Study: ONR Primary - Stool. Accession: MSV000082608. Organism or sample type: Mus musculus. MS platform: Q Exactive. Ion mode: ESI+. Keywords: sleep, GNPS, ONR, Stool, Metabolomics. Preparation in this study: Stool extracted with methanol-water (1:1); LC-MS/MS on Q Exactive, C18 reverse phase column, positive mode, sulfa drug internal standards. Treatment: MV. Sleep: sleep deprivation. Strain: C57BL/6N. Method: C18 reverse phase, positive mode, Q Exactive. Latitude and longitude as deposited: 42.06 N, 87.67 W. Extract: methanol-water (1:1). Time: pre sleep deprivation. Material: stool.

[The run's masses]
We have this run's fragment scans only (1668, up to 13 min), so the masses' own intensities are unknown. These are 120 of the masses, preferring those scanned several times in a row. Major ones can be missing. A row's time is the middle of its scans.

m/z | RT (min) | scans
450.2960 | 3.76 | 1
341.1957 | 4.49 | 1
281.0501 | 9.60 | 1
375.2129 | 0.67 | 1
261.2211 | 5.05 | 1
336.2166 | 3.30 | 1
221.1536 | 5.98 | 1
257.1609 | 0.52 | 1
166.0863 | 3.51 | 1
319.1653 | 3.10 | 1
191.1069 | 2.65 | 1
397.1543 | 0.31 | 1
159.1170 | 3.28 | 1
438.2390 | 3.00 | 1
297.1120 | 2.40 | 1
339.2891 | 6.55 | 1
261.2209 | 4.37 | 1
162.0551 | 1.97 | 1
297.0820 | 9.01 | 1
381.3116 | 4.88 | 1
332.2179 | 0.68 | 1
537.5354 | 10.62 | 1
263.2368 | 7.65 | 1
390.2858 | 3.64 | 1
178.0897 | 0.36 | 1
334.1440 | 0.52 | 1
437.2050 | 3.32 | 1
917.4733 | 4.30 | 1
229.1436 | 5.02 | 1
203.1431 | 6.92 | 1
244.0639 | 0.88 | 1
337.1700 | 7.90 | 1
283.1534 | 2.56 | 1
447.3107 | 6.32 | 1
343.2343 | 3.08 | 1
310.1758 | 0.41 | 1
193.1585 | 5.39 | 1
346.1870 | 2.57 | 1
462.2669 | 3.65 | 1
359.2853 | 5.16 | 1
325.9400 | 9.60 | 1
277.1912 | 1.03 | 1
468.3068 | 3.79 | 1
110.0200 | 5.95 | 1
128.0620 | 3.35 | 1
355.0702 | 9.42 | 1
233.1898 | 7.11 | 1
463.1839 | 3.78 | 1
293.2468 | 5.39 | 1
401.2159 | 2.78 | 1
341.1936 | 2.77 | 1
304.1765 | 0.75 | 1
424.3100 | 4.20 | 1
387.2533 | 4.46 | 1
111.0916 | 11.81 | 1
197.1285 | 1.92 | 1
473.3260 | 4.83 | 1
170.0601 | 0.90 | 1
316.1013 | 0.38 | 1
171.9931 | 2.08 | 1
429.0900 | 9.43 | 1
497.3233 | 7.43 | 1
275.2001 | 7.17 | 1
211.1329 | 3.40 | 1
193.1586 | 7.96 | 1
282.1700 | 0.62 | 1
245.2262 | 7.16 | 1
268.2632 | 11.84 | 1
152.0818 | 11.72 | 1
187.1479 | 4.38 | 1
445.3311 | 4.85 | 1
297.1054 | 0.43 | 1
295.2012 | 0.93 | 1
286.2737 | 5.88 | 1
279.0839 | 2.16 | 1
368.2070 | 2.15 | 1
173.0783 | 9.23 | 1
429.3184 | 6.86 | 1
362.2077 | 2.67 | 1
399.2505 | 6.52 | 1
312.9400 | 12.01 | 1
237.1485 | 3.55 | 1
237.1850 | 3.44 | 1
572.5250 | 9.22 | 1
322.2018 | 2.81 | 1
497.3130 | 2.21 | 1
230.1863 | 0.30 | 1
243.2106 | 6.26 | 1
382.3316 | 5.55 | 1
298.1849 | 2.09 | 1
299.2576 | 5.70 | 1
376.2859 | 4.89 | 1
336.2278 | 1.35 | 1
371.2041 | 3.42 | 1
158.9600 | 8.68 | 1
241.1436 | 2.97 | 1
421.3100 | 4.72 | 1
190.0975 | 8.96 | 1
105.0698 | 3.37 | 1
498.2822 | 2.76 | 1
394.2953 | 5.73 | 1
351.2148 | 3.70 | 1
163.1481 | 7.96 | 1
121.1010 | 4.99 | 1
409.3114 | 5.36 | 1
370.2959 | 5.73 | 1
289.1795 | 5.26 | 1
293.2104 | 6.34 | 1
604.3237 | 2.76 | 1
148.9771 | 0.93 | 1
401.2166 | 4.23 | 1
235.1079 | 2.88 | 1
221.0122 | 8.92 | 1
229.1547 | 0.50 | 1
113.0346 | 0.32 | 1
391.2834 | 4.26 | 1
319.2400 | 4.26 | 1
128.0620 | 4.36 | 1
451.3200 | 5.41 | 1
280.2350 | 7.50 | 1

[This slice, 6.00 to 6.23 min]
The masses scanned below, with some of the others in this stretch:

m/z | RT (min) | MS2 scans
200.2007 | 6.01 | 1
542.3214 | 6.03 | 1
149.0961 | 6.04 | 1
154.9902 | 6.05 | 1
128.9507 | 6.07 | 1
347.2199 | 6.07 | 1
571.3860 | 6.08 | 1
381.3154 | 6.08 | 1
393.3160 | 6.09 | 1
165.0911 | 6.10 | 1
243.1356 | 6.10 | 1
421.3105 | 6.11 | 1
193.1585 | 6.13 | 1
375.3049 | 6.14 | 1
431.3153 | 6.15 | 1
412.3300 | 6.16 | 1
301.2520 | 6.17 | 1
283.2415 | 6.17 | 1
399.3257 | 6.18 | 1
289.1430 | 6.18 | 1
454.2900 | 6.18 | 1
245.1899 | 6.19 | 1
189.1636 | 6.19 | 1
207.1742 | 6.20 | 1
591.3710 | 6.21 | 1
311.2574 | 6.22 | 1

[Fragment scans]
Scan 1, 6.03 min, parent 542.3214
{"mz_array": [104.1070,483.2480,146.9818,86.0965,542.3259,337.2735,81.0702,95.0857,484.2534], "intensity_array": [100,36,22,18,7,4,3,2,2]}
C26H50NNaO7P+; most likely C26H50NO7P as [M+Na]+. No structure assigned. Class: Glycerophospholipids.
Peak formulas, by exact mass: 86.0965 C5H12N+; 104.1070 C5H14NO+; 146.9818 C2H5NaO4P+; 337.2735 C21H37O3+; 483.2480 C23H41NaO7P+; 542.3259 C26H50NNaO7P+ (precursor)

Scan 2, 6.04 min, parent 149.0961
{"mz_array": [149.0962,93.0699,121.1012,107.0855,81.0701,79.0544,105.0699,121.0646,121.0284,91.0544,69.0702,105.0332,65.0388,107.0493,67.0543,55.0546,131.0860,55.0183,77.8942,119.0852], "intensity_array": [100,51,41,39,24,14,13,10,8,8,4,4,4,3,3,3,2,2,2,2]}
The ion is C10H13O+.
Peak formulas, by exact mass: 55.0546 C4H7+; 65.0388 C5H5+; 67.0543 C5H7+; 69.0702 C5H9+; 79.0544 C6H7+; 81.0701 C6H9+; 91.0544 C7H7+; 93.0699 C7H9+; 105.0332 C7H5O+; 105.0699 C8H9+; 107.0493 C7H7O+; 107.0855 C8H11+; 121.0646 C8H9O+; 121.1012 C9H13+; 131.0860 C10H11+; 149.0962 C10H13O+ (precursor)

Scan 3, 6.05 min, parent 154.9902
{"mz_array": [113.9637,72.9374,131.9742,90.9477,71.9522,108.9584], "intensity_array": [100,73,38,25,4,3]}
Likely inorganic or metal-containing ion.

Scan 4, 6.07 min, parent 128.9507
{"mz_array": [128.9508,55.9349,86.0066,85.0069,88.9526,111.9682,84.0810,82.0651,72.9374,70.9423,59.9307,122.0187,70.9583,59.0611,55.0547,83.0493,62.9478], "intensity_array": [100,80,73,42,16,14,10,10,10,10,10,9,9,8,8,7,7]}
Likely inorganic or metal-containing ion.

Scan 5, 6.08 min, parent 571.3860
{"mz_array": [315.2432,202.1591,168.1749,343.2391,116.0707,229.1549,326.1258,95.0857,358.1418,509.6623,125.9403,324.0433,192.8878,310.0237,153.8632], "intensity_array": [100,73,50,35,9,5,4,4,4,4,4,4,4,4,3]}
Small ions: 168.1749 C11H22N+, 116.0707 C5H10NO2+. Candidate ion formulas, none certain: C30H56N2O6P+, score 0.11.

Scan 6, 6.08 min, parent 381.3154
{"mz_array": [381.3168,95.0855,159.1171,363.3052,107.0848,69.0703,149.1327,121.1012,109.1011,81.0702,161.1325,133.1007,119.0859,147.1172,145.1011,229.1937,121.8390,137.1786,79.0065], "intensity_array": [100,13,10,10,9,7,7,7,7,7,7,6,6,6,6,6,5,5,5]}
The ion is C27H41O+. Class: Steroids and steroid derivatives.
Peak formulas, by exact mass: 69.0703 C5H9+; 81.0702 C6H9+; 95.0855 C7H11+; 107.0848 C8H11+; 109.1011 C8H13+; 119.0859 C9H11+; 121.1012 C9H13+; 133.1007 C10H13+; 145.1011 C11H13+; 147.1172 C11H15+; 149.1327 C11H17+; 159.1171 C12H15+; 161.1325 C12H17+; 363.3052 C27H39+; 381.3168 C27H41O+ (precursor)

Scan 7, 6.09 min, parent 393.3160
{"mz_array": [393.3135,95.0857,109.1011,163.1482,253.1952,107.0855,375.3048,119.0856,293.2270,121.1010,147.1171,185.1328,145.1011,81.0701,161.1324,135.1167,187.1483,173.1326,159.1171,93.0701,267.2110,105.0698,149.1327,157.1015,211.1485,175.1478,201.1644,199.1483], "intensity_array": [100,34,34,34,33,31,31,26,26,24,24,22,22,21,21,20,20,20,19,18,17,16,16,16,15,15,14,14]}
The ion is C28H41O+.
Peak formulas, by exact mass: 81.0701 C6H9+; 93.0701 C7H9+; 95.0857 C7H11+; 105.0698 C8H9+; 107.0855 C8H11+; 109.1011 C8H13+; 119.0856 C9H11+; 121.1010 C9H13+; 135.1167 C10H15+; 145.1011 C11H13+; 147.1171 C11H15+; 149.1327 C11H17+; 157.1015 C12H13+; 159.1171 C12H15+; 161.1324 C12H17+; 163.1482 C12H19+; 173.1326 C13H17+; 175.1478 C13H19+; 185.1328 C14H17+; 187.1483 C14H19+; 199.1483 C15H19+; 201.1644 C15H21+; 211.1485 C16H19+; 253.1952 C19H25+; 267.2110 C20H27+; 293.2270 C22H29+; 375.3048 C28H39+; 393.3135 C28H41O+ (precursor)

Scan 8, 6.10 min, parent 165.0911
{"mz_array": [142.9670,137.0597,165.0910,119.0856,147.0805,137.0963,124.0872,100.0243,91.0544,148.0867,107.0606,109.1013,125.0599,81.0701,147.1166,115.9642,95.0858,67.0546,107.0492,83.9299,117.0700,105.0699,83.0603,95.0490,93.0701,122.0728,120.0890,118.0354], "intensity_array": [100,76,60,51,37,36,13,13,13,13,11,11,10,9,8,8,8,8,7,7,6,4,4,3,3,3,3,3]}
C10H13O2+; most likely C10H12O2 as [M+H]+. No structure assigned.
Candidates for C10H12O2 [M+H]+, with the chance of each: Thymoquinone, CC1=CC(=O)C(C(C)C)=CC1=O, p=0.26; 3-methyl-6-propan-2-ylcyclohexa-3,5-diene-1,2-dione, CC1=CC=C(C(C)C)C(=O)C1=O, p=0.09; 2-methyl-6-propan-2-ylcyclohexa-2,5-diene-1,4-dione, CC1=CC(=O)C=C(C(C)C)C1=O, p=0.07; 2-ethylidene-4-propan-2-ylcyclopent-4-ene-1,3-dione, CC=C1C(=O)C=C(C(C)C)C1=O, p=0.05; 2,6-dimethyl-2,3-dihydro-1-benzofuran-4-ol, Cc1cc(O)c2c(c1)OC(C)C2, p=0.04; not listed, p=0.49
Peak formulas, by exact mass: 67.0546 C5H7+; 81.0701 C6H9+; 91.0544 C7H7+; 95.0858 C7H11+; 107.0492 C7H7O+; 109.1013 C8H13+; 117.0700 C9H9+; 119.0856 C9H11+; 125.0599 C7H9O2+; 137.0597 C8H9O2+; 137.0963 C9H13O+; 147.0805 C10H11O+; 165.0910 C10H13O2+ (precursor)

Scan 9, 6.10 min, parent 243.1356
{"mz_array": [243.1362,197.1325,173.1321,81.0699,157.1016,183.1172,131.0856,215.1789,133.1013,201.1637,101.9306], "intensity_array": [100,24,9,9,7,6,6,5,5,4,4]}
The ion is C14H20NaO2+. This ion alone may not settle the call.
Peak formulas, by exact mass: 81.0699 C6H9+; 131.0856 C10H11+; 133.1013 C10H13+; 157.1016 C12H13+; 173.1321 C13H17+; 183.1172 C14H15+; 243.1362 C14H20NaO2+ (precursor)

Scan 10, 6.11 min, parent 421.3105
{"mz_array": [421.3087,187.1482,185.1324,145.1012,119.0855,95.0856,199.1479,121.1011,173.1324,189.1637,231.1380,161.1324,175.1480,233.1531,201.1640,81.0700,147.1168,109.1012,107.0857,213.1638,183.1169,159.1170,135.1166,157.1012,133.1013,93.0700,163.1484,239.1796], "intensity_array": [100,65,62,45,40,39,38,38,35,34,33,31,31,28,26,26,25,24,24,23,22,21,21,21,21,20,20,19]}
The ion is C29H41O2+.
Peak formulas, by exact mass: 81.0700 C6H9+; 93.0700 C7H9+; 95.0856 C7H11+; 107.0857 C8H11+; 109.1012 C8H13+; 119.0855 C9H11+; 121.1011 C9H13+; 133.1013 C10H13+; 135.1166 C10H15+; 145.1012 C11H13+; 147.1168 C11H15+; 157.1012 C12H13+; 159.1170 C12H15+; 161.1324 C12H17+; 163.1484 C12H19+; 173.1324 C13H17+; 175.1480 C13H19+; 183.1169 C14H15+; 185.1324 C14H17+; 187.1482 C14H19+; 189.1637 C14H21+; 199.1479 C15H19+; 201.1640 C15H21+; 213.1638 C16H21+; 231.1380 C15H19O2+; 233.1531 C15H21O2+; 239.1796 C18H23+; 421.3087 C29H41O2+ (precursor)

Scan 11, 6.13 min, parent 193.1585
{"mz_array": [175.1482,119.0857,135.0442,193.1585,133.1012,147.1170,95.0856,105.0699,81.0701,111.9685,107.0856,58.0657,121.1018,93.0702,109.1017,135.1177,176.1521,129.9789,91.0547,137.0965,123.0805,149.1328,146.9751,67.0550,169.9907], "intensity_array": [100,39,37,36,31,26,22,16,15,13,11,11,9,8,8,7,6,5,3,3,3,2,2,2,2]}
C13H21O+; most likely C13H20O as [M+H]+. No structure assigned.
Peak formulas, by exact mass: 81.0701 C6H9+; 93.0702 C7H9+; 95.0856 C7H11+; 105.0699 C8H9+; 107.0856 C8H11+; 109.1017 C8H13+; 119.0857 C9H11+; 121.1018 C9H13+; 133.1012 C10H13+; 135.1177 C10H15+; 147.1170 C11H15+; 175.1482 C13H19+; 193.1585 C13H21O+ (precursor)

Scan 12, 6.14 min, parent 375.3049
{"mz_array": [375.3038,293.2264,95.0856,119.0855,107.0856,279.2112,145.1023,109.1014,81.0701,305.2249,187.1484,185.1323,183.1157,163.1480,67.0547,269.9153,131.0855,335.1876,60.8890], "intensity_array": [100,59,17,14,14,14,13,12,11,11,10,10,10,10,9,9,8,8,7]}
Tentative composition C28H39+. This ion alone may not settle the call.
Peak formulas, by exact mass: 67.0547 C5H7+; 81.0701 C6H9+; 95.0856 C7H11+; 107.0856 C8H11+; 109.1014 C8H13+; 119.0855 C9H11+; 131.0855 C10H11+; 163.1480 C12H19+; 185.1323 C14H17+; 187.1484 C14H19+; 279.2112 C21H27+; 293.2264 C22H29+; 375.3038 C28H39+ (precursor)

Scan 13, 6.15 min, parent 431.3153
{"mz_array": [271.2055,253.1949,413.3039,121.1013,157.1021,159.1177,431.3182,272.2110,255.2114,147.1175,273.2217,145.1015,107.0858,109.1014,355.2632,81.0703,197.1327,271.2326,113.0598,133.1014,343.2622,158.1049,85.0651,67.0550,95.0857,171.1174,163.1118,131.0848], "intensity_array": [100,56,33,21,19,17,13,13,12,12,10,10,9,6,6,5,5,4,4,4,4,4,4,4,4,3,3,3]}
The ion is C27H43O4+. Class: Steroids and steroid derivatives.
Peak formulas, by exact mass: 81.0703 C6H9+; 107.0858 C8H11+; 109.1014 C8H13+; 113.0598 C6H9O2+; 121.1013 C9H13+; 133.1014 C10H13+; 145.1015 C11H13+; 147.1175 C11H15+; 157.1021 C12H13+; 159.1177 C12H15+; 197.1327 C15H17+; 253.1949 C19H25+; 255.2114 C19H27+; 271.2055 C19H27O+; 273.2217 C19H29O+; 343.2622 C23H35O2+; 355.2632 C24H35O2+; 413.3039 C27H41O3+; 431.3182 C27H43O4+ (precursor)

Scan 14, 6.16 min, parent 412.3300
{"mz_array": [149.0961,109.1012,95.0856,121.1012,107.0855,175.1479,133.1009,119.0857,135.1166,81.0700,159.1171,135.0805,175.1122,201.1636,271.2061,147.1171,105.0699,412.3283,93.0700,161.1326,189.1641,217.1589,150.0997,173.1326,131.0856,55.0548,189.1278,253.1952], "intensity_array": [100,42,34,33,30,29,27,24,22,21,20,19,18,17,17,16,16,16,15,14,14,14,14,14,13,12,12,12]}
Small ions: 173.1326 C13H17+, 161.1326 C12H17+, 159.1171 C12H15+, 149.0961 C10H13O+, 147.1171 C11H15+, 135.1166 C10H15+, 135.0805 C9H11O+, 133.1009 C10H13+, 131.0856 C10H11+, 121.1012 C9H13+, 119.0857 C9H11+, 109.1012 C8H13+, 107.0855 C8H11+, 105.0699 C8H9+, 95.0856 C7H11+, 93.0700 C7H9+, 81.0700 C6H9+, 55.0548 C4H7+.

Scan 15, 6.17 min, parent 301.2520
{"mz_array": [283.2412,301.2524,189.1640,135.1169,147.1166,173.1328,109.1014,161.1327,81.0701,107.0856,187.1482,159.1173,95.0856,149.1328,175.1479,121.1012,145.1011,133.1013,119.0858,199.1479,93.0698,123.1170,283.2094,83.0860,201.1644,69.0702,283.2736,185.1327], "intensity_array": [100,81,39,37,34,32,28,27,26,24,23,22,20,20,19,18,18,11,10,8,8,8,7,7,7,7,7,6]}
The ion is C21H33O+. Class: Steroids and steroid derivatives.
Peak formulas, by exact mass: 69.0702 C5H9+; 81.0701 C6H9+; 83.0860 C6H11+; 93.0698 C7H9+; 95.0856 C7H11+; 107.0856 C8H11+; 109.1014 C8H13+; 119.0858 C9H11+; 121.1012 C9H13+; 123.1170 C9H15+; 133.1013 C10H13+; 135.1169 C10H15+; 145.1011 C11H13+; 147.1166 C11H15+; 149.1328 C11H17+; 159.1173 C12H15+; 161.1327 C12H17+; 173.1328 C13H17+; 175.1479 C13H19+; 185.1327 C14H17+; 187.1482 C14H19+; 189.1640 C14H21+; 199.1479 C15H19+; 201.1644 C15H21+; 283.2412 C21H31+; 301.2524 C21H33O+ (precursor)

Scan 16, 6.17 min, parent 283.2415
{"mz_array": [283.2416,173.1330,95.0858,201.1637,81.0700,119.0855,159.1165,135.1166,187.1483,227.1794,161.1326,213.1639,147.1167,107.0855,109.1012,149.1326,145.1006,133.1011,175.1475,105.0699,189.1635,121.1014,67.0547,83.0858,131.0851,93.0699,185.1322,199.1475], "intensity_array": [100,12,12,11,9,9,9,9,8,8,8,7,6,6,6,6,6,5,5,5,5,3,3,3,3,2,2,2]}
The ion is C21H31+.
Candidates for C21H34O2 [M+H-2H2O]+, with the chance of each: C=CC1CCC2C3C(O)CC4CC(O)CCC4(C)C3CCC12C, p=0.16; C=CC1CCC2C3CCC4CC(O)CCC4(C)C3CC(O)C12C, p=0.09; not listed, p=0.75
Peak formulas, by exact mass: 67.0547 C5H7+; 81.0700 C6H9+; 83.0858 C6H11+; 93.0699 C7H9+; 95.0858 C7H11+; 105.0699 C8H9+; 107.0855 C8H11+; 109.1012 C8H13+; 119.0855 C9H11+; 121.1014 C9H13+; 131.0851 C10H11+; 133.1011 C10H13+; 135.1166 C10H15+; 145.1006 C11H13+; 147.1167 C11H15+; 149.1326 C11H17+; 159.1165 C12H15+; 161.1326 C12H17+; 173.1330 C13H17+; 175.1475 C13H19+; 185.1322 C14H17+; 187.1483 C14H19+; 189.1635 C14H21+; 199.1475 C15H19+; 201.1637 C15H21+; 213.1639 C16H21+; 227.1794 C17H23+; 283.2416 C21H31+ (precursor)

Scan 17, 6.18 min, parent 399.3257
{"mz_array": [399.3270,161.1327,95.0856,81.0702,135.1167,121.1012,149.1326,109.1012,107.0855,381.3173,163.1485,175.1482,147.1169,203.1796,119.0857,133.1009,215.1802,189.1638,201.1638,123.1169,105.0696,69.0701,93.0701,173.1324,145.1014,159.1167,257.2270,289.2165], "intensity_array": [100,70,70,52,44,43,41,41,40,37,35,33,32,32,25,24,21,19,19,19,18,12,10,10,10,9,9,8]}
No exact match. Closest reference: 24(S)-hydroxycholesterol, CC(C)C(O)CCC(C)C1CCC2C3CC=C4CC(O)CCC4(C)C3CCC12C ([M+H-H2O]+ 385.3465), shifted by +13.9793 (+O -H2). Ion formula C27H43O2+. Suggests CH2 oxidized to a carbonyl. The link is tentative.
Peak formulas, by exact mass: 69.0701 C5H9+; 81.0702 C6H9+; 93.0701 C7H9+; 95.0856 C7H11+; 105.0696 C8H9+; 107.0855 C8H11+; 109.1012 C8H13+; 119.0857 C9H11+; 121.1012 C9H13+; 123.1169 C9H15+; 133.1009 C10H13+; 135.1167 C10H15+; 145.1014 C11H13+; 147.1169 C11H15+; 149.1326 C11H17+; 159.1167 C12H15+; 161.1327 C12H17+; 163.1485 C12H19+; 173.1324 C13H17+; 175.1482 C13H19+; 189.1638 C14H21+; 201.1638 C15H21+; 203.1796 C15H23+; 215.1802 C16H23+; 257.2270 C19H29+; 399.3270 C27H43O2+ (precursor)

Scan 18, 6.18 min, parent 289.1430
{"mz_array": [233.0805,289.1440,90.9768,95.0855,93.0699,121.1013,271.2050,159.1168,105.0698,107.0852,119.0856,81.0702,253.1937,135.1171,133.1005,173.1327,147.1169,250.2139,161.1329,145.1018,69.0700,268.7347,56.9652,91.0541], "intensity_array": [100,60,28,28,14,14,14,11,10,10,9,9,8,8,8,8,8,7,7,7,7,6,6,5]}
C17H21O4+; most likely C17H20O4 as [M+H]+. No structure assigned.
Peak formulas, by exact mass: 69.0700 C5H9+; 81.0702 C6H9+; 91.0541 C7H7+; 93.0699 C7H9+; 95.0855 C7H11+; 105.0698 C8H9+; 107.0852 C8H11+; 119.0856 C9H11+; 121.1013 C9H13+; 133.1005 C10H13+; 135.1171 C10H15+; 145.1018 C11H13+; 147.1169 C11H15+; 159.1168 C12H15+; 161.1329 C12H17+; 173.1327 C13H17+; 233.0805 C13H13O4+; 289.1440 C17H21O4+ (precursor)

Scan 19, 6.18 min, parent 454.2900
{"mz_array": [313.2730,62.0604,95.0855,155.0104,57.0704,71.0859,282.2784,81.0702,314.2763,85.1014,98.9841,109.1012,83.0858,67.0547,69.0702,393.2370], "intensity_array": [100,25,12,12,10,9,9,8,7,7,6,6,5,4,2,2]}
Tentatively the lipid LPE 16:0 (C21H44NO7P, [M+H]+).
Peak formulas, by exact mass: 57.0704 C4H9+; 62.0604 C2H8NO+; 67.0547 C5H7+; 71.0859 C5H11+; 81.0702 C6H9+; 83.0858 C6H11+; 85.1014 C6H13+; 95.0855 C7H11+; 98.9841 H4O4P+; 109.1012 C8H13+; 155.0104 C3H8O5P+; 282.2784 C18H36NO+; 313.2730 C19H37O3+

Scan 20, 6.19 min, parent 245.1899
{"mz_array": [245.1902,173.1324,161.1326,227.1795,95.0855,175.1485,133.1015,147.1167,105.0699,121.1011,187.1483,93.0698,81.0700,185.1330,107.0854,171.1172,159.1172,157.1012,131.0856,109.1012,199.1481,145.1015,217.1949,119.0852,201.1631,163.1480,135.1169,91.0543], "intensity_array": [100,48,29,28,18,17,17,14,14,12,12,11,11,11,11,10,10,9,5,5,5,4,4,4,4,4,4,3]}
The ion is C17H25O+.
Peak formulas, by exact mass: 81.0700 C6H9+; 91.0543 C7H7+; 93.0698 C7H9+; 95.0855 C7H11+; 105.0699 C8H9+; 107.0854 C8H11+; 109.1012 C8H13+; 119.0852 C9H11+; 121.1011 C9H13+; 131.0856 C10H11+; 133.1015 C10H13+; 135.1169 C10H15+; 145.1015 C11H13+; 147.1167 C11H15+; 157.1012 C12H13+; 159.1172 C12H15+; 161.1326 C12H17+; 163.1480 C12H19+; 171.1172 C13H15+; 173.1324 C13H17+; 175.1485 C13H19+; 185.1330 C14H17+; 187.1483 C14H19+; 199.1481 C15H19+; 201.1631 C15H21+; 217.1949 C16H25+; 227.1795 C17H23+; 245.1902 C17H25O+ (precursor)

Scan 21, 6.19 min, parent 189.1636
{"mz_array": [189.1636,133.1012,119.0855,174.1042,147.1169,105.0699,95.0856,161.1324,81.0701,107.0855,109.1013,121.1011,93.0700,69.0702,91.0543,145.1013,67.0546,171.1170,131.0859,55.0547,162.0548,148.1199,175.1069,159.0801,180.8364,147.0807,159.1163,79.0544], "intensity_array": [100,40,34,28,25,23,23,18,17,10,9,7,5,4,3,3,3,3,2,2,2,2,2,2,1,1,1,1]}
The ion is C14H21+.
Peak formulas, by exact mass: 55.0547 C4H7+; 67.0546 C5H7+; 69.0702 C5H9+; 81.0701 C6H9+; 91.0543 C7H7+; 93.0700 C7H9+; 95.0856 C7H11+; 105.0699 C8H9+; 107.0855 C8H11+; 109.1013 C8H13+; 119.0855 C9H11+; 121.1011 C9H13+; 131.0859 C10H11+; 133.1012 C10H13+; 145.1013 C11H13+; 147.1169 C11H15+; 161.1324 C12H17+; 189.1636 C14H21+ (precursor)

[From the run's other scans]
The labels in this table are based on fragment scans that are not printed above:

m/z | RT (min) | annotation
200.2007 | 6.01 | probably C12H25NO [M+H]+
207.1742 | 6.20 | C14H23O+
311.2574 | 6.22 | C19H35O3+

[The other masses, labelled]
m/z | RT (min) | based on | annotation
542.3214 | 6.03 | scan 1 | probably C26H50NO7P [M+Na]+
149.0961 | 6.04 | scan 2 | C10H13O+
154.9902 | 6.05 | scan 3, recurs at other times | probably an inorganic or metal-containing ion (perhaps background, or a peak's tail)
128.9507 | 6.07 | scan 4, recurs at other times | probably an inorganic or metal-containing ion (perhaps background, or a peak's tail)
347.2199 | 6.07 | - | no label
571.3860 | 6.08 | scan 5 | no label
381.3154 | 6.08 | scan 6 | C27H41O+
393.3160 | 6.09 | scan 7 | C28H41O+
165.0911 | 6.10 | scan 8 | probably C10H12O2 [M+H]+
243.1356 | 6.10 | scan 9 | probably C14H20NaO2+
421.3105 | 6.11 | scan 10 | C29H41O2+
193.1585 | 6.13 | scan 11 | probably C13H20O [M+H]+
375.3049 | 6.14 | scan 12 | tentatively C28H39+
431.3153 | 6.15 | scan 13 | C27H43O4+
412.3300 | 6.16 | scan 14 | no label
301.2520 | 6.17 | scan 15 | C21H33O+
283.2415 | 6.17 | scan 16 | C21H31+
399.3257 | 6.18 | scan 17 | C27H43O2+
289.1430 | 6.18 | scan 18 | probably C17H20O4 [M+H]+
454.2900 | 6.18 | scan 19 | tentatively LPE 16:0, C21H44NO7P [M+H]+
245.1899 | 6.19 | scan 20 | C17H25O+
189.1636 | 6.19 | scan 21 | C14H21+
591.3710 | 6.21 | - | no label